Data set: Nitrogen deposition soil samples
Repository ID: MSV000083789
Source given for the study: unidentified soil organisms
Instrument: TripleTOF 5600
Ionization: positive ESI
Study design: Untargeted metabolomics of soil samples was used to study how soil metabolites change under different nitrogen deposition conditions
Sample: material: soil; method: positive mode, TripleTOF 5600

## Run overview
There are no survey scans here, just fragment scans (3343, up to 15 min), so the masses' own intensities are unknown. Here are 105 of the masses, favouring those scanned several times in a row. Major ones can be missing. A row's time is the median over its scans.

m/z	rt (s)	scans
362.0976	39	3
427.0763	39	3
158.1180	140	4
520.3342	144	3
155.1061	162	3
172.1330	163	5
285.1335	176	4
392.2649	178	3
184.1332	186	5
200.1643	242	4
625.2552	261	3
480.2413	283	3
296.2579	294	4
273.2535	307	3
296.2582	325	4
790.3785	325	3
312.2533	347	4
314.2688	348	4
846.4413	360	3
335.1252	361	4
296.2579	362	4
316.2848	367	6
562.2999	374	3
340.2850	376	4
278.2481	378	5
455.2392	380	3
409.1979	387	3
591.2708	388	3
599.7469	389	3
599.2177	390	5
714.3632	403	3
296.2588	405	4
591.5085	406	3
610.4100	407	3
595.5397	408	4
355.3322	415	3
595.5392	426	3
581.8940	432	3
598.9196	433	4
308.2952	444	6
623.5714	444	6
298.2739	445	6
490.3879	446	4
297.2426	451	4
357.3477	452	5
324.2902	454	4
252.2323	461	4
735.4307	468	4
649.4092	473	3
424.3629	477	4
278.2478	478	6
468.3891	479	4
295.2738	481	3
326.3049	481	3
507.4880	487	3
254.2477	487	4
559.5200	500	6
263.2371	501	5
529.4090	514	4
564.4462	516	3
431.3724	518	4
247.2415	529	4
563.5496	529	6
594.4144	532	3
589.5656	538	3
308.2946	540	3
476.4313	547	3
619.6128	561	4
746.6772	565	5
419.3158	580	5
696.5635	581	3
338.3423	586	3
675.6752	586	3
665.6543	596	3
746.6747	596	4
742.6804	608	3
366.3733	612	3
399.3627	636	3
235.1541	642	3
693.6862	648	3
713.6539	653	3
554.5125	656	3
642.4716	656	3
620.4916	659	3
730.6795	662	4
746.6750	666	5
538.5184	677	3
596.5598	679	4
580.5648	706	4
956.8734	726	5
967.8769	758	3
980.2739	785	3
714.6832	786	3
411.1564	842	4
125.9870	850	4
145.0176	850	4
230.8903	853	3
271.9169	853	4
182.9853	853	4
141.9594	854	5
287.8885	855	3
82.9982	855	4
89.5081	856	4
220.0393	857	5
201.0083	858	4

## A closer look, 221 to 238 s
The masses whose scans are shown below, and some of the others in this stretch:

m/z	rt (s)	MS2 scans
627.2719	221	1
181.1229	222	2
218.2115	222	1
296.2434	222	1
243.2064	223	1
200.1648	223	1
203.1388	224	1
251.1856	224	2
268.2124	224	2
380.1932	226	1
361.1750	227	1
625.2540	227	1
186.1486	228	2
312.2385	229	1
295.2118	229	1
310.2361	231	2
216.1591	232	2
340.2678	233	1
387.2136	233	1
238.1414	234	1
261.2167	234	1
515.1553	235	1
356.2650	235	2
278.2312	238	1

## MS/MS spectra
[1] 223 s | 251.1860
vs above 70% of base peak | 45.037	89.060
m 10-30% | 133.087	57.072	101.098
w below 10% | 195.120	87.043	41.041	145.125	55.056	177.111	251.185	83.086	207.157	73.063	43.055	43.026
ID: Composition C12H27O5+; not identified further. A better scan would help confirm this. Much of the strong signal is not assigned to this ion.

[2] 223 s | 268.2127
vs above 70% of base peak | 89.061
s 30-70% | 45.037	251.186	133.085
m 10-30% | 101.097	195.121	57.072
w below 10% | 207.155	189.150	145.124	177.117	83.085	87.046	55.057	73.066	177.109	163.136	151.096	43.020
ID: Likely Tetraethyleneglycol monobutyl ether, CCCCOCCOCCOCCOCCO (C12H26O5, [M+NH4]+). Likely class: Organooxygen compounds.
Chance of each structure for C12H26O5 [M+NH4]+: Tetraethyleneglycol monobutyl ether, CCCCOCCOCCOCCOCCO, p=0.88; not listed, p=0.12

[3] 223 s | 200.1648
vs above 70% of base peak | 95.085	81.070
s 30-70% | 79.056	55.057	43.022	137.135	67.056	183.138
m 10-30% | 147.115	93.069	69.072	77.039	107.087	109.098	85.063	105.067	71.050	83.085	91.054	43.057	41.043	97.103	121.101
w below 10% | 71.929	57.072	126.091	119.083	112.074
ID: Composition C11H22NO2+; not identified further. Much of the strong signal is not assigned to this ion.

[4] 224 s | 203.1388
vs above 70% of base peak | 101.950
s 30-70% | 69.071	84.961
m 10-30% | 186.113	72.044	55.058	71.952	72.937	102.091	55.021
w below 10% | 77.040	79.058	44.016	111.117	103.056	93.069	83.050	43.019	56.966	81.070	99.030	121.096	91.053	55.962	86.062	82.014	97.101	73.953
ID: Best ion formula, uncertain: C9H19N2O3+. The call may need more than this one scan. Much of the strong signal is not assigned to this ion.

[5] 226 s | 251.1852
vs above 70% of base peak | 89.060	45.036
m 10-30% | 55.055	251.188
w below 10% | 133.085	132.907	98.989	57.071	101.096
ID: Appears at about the same time as scan 2, and the two masses fit one molecule, C12H26O5, as [M+NH4]+ there and [M+H]+ here. Tentatively Tetraethyleneglycol monobutyl ether, CCCCOCCOCCOCCOCCO or a related isomer (C12H26O5, [M+H]+). Likely class: Organooxygen compounds.
Chance of each structure for C12H26O5 [M+H]+: Tetraethyleneglycol monobutyl ether, CCCCOCCOCCOCCOCCO, p=0.36; not listed, p=0.64

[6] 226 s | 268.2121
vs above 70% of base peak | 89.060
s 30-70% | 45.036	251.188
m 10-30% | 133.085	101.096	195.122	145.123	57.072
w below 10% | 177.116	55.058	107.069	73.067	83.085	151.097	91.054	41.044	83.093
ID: Likely Tetraethyleneglycol monobutyl ether, CCCCOCCOCCOCCOCCO (C12H26O5, [M+NH4]+). Likely class: Organooxygen compounds.
Chance of each structure for C12H26O5 [M+NH4]+: Tetraethyleneglycol monobutyl ether, CCCCOCCOCCOCCOCCO, p=0.89; not listed, p=0.11

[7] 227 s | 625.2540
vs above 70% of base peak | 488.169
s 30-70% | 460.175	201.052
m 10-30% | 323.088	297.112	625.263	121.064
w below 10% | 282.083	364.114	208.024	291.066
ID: Fragment formulas: 488.169 C28H26NO7+, 460.175 C27H26NO6+, 323.088 C14H15N2O7+, 297.112 C18H17O4+, 121.064 C8H9O+. C36H37N2O8+; most likely C36H36N2O8 as [M+H]+. No structure assigned.
Chance of each structure for C36H36N2O8 [M+H]+: Cannabisin D, COc1cc(C2c3cc(O)c(OC)cc3C=C(C(=O)NCCc3ccc(O)cc3)C2C(=O)NCCc2ccc(O)cc2)ccc1O, p=0.11; COc1cc(C2c3cc(O)c(OC)cc3C(=CC(=O)NCCc3ccc(O)cc3)C2C(=O)NCCc2ccc(O)cc2)ccc1O, p=0.05; Grossamide or its isomer, COc1cc(C2Oc3c(OC)cc(C=CC(=O)NCCc4ccc(O)cc4)cc3C2C(=O)NCCc2ccc(O)cc2)ccc1O, p=0.03; COc1cc(C=C(C(=O)NCCc2ccc(O)cc2)C(=Cc2ccc(O)c(OC)c2)C(=O)NCCc2ccc(O)cc2)ccc1O, p=0.03; not listed, p=0.78

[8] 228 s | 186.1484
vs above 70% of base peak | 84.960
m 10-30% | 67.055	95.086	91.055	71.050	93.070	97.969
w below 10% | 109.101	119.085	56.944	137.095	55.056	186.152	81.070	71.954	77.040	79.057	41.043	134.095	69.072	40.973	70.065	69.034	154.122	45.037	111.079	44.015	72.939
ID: Composition C10H20NO2+; not identified further. Much of the strong signal is not assigned to this ion.

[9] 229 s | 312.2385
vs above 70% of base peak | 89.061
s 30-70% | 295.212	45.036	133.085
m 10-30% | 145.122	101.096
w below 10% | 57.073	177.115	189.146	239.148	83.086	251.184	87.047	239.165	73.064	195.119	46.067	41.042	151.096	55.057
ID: Fragment formulas: 295.212 C14H31O6+, 239.148 C10H23O6+, 145.122 C8H17O2+, 133.085 C6H13O3+, 101.096 C6H13O+, 89.061 C4H9O2+. Likely 2-[2-[2-[2-(2-butoxyethoxy)ethoxy]ethoxy]ethoxy]ethanol, CCCCOCCOCCOCCOCCOCCO (C14H30O6, [M+NH4]+). Likely class: Organooxygen compounds.
Chance of each structure for C14H30O6 [M+NH4]+: 2-[2-[2-[2-(2-butoxyethoxy)ethoxy]ethoxy]ethoxy]ethanol, CCCCOCCOCCOCCOCCOCCO, p=0.72; not listed, p=0.28

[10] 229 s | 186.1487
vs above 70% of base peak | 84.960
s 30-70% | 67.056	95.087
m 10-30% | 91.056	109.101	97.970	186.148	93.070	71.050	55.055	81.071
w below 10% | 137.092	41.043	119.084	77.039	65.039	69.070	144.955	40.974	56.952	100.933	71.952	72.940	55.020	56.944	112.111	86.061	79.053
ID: Peaks explained: 109.101 C8H13+, 95.087 C7H11+. Composition C10H20NO2+; not identified further.

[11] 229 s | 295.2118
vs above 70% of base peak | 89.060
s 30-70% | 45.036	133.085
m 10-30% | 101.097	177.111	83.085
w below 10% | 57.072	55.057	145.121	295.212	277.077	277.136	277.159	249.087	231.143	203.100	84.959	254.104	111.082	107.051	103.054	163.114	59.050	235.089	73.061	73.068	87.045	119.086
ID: Elutes with scan 9, and together they fit one molecule, C14H30O6, as [M+NH4]+ there and [M+H]+ here. So this ion is probably C14H31O6+.
Chance of each structure for C14H30O6 [M+H]+: 2-[2-[2-[2-(2-butoxyethoxy)ethoxy]ethoxy]ethoxy]ethanol, CCCCOCCOCCOCCOCCOCCO, p=0.32; CCC(C)OCCOCCOCCOCCOCCO, p=0.03; not listed, p=0.65

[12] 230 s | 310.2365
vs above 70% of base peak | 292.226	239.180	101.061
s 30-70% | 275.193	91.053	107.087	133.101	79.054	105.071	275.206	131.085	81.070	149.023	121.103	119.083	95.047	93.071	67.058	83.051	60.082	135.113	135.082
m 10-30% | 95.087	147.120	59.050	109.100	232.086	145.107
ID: Assigned ions: 292.226 C18H30NO2+, 239.180 C18H23+, 107.087 C8H11+, 101.061 C5H9O2+. Composition C18H32NO3+; not identified further.

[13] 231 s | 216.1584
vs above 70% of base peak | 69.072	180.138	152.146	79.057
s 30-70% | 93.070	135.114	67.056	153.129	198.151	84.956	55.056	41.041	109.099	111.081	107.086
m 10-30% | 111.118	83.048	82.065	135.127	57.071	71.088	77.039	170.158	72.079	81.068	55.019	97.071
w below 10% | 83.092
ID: Composition C11H22NO3+; not identified further. A better scan would help confirm this. Much of the strong signal is not assigned to this ion.

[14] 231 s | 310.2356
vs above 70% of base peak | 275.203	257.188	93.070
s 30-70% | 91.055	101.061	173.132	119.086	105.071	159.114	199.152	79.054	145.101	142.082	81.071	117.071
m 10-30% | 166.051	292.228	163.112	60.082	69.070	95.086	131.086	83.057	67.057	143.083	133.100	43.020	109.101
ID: Composition C18H32NO3+; not identified further. A better scan would help confirm this.

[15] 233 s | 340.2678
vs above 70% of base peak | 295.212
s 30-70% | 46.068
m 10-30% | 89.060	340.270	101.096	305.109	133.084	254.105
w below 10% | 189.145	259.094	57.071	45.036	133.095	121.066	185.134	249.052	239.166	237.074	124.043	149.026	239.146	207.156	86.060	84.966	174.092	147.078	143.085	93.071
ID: Neutral losses: C2H7N to 295.212. By mass alone: 121.066 C8H9O+, 89.060 C4H9O2+, 57.071 C4H9+. Often a marker: 89.060 (polyethylene glycol unit); isomers are possible.

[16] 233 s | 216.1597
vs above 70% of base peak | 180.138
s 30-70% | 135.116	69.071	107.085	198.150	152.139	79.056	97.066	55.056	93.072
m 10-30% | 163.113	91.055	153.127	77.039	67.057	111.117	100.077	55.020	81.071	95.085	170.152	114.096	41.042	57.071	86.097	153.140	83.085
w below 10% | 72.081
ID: Fragment formulas: 198.150 C11H20NO2+, 180.138 C11H18NO+, 135.116 C10H15+, 107.085 C8H11+. C11H22NO3+; most likely C11H21NO3 as [M+H]+. No structure assigned. Likely class: Fatty Acyls.
Chance of each structure for C11H21NO3 [M+H]+: 11-amino-11-oxoundecanoic acid, NC(=O)CCCCCCCCCC(=O)O (in silico), p=0.18; not listed, p=0.82

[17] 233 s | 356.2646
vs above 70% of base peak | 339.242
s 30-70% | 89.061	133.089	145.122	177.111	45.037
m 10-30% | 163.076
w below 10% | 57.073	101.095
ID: Composition C16H38NO7+; not identified further. Likely class: Organooxygen compounds. A better scan would help confirm this.

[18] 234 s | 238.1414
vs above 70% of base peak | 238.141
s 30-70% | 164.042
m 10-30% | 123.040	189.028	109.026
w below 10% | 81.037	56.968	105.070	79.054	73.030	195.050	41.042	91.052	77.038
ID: Elutes with scan 16, and the two masses fit one molecule, C11H21NO3, as [M+H]+ there and [M+Na]+ here. So this ion is probably C11H21NNaO3+.

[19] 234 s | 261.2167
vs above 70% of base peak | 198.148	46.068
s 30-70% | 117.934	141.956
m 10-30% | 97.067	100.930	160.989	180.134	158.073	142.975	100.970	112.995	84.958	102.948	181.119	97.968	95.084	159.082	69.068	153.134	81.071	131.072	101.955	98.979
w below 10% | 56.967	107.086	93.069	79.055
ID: No annotation.

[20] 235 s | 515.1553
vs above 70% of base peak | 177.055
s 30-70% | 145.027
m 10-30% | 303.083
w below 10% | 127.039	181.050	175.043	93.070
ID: Fragments: 177.055 C10H9O3+, 127.039 C6H7O3+. Best ion formula, uncertain: C26H27O11+. Likely class: Cinnamic acids and derivatives.
Chance of each structure for C26H28O12 [M+H-H2O]+: COc1cc(C=CC(=O)OC2C(O)C(O)C(O)C(OC(=O)C=Cc3ccc(O)c(OC)c3)C2O)ccc1O, p=0.09; COc1cc(C=CC(=O)OC2C(O)C(O)C(OC(=O)C=Cc3ccc(O)c(OC)c3)C(O)C2O)ccc1O, p=0.06; not listed, p=0.85

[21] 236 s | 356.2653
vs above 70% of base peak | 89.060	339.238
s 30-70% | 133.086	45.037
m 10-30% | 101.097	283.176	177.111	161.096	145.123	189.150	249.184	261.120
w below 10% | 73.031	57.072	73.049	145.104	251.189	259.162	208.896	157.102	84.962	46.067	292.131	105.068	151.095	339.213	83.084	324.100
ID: Tentatively CCCCOCCOCCOCCOCCOCCOCCO (C16H34O7, [M+NH4]+). Likely class: Organooxygen compounds.
Chance of each structure for C16H34O7 [M+NH4]+: CCCCOCCOCCOCCOCCOCCOCCO, p=0.62; not listed, p=0.38

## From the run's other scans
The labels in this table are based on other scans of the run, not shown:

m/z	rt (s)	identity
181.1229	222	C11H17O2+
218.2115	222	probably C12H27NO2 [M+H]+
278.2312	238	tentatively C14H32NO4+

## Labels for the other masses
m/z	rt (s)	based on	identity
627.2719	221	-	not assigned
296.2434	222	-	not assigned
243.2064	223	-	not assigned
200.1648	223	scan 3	probably C11H22NO2+ (the spectrum may be mixed)
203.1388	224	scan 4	tentatively C9H19N2O3+ (the spectrum may be mixed)
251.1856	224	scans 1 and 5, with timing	probably [M+H]+ of the molecule that gives 268.2124 (likely Tetraethyleneglycol monobutyl ether), usually a lab contaminant
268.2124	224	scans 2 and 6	likely Tetraethyleneglycol monobutyl ether, C12H26O5 [M+NH4]+, usually a lab contaminant
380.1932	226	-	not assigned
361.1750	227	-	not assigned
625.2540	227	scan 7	probably C36H36N2O8 [M+H]+
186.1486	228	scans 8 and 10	probably C10H20NO2+ (the spectrum may be mixed)
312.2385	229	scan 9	likely 2-[2-[2-[2-(2-butoxyethoxy)ethoxy]ethoxy]ethoxy]ethanol, C14H30O6 [M+NH4]+, usually a lab contaminant
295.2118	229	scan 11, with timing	probably [M+H]+ of the molecule that gives 312.2385 (C14H30O6), usually a lab contaminant
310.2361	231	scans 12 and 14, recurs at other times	probably C18H32NO3+ (perhaps background, or a peak's tail)
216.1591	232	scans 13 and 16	probably C11H21NO3 [M+H]+
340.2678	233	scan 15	not assigned
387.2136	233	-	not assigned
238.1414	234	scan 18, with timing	probably [M+Na]+ of the molecule that gives 216.1591 (C11H21NO3)
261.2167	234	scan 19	not assigned
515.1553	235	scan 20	tentatively C26H27O11+
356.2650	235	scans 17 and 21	tentatively CCCCOCCOCCOCCOCCOCCOCCO, C16H34O7 [M+NH4]+, usually a lab contaminant

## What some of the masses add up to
- At 224 s, 2 masses probably come from one molecule, likely Tetraethyleneglycol monobutyl ether (C12H26O5), usually a lab contaminant: 268.2124 [M+NH4]+ and 251.1856 [M+H]+.
- At 229 s, 2 masses probably come from one molecule, likely 2-[2-[2-[2-(2-butoxyethoxy)ethoxy]ethoxy]ethoxy]ethanol (C14H30O6), usually a lab contaminant: 312.2385 [M+NH4]+ and 295.2118 [M+H]+.
- At 232 s, 2 masses probably come from one molecule, C11H21NO3: 216.1591 [M+H]+ and 238.1414 [M+Na]+.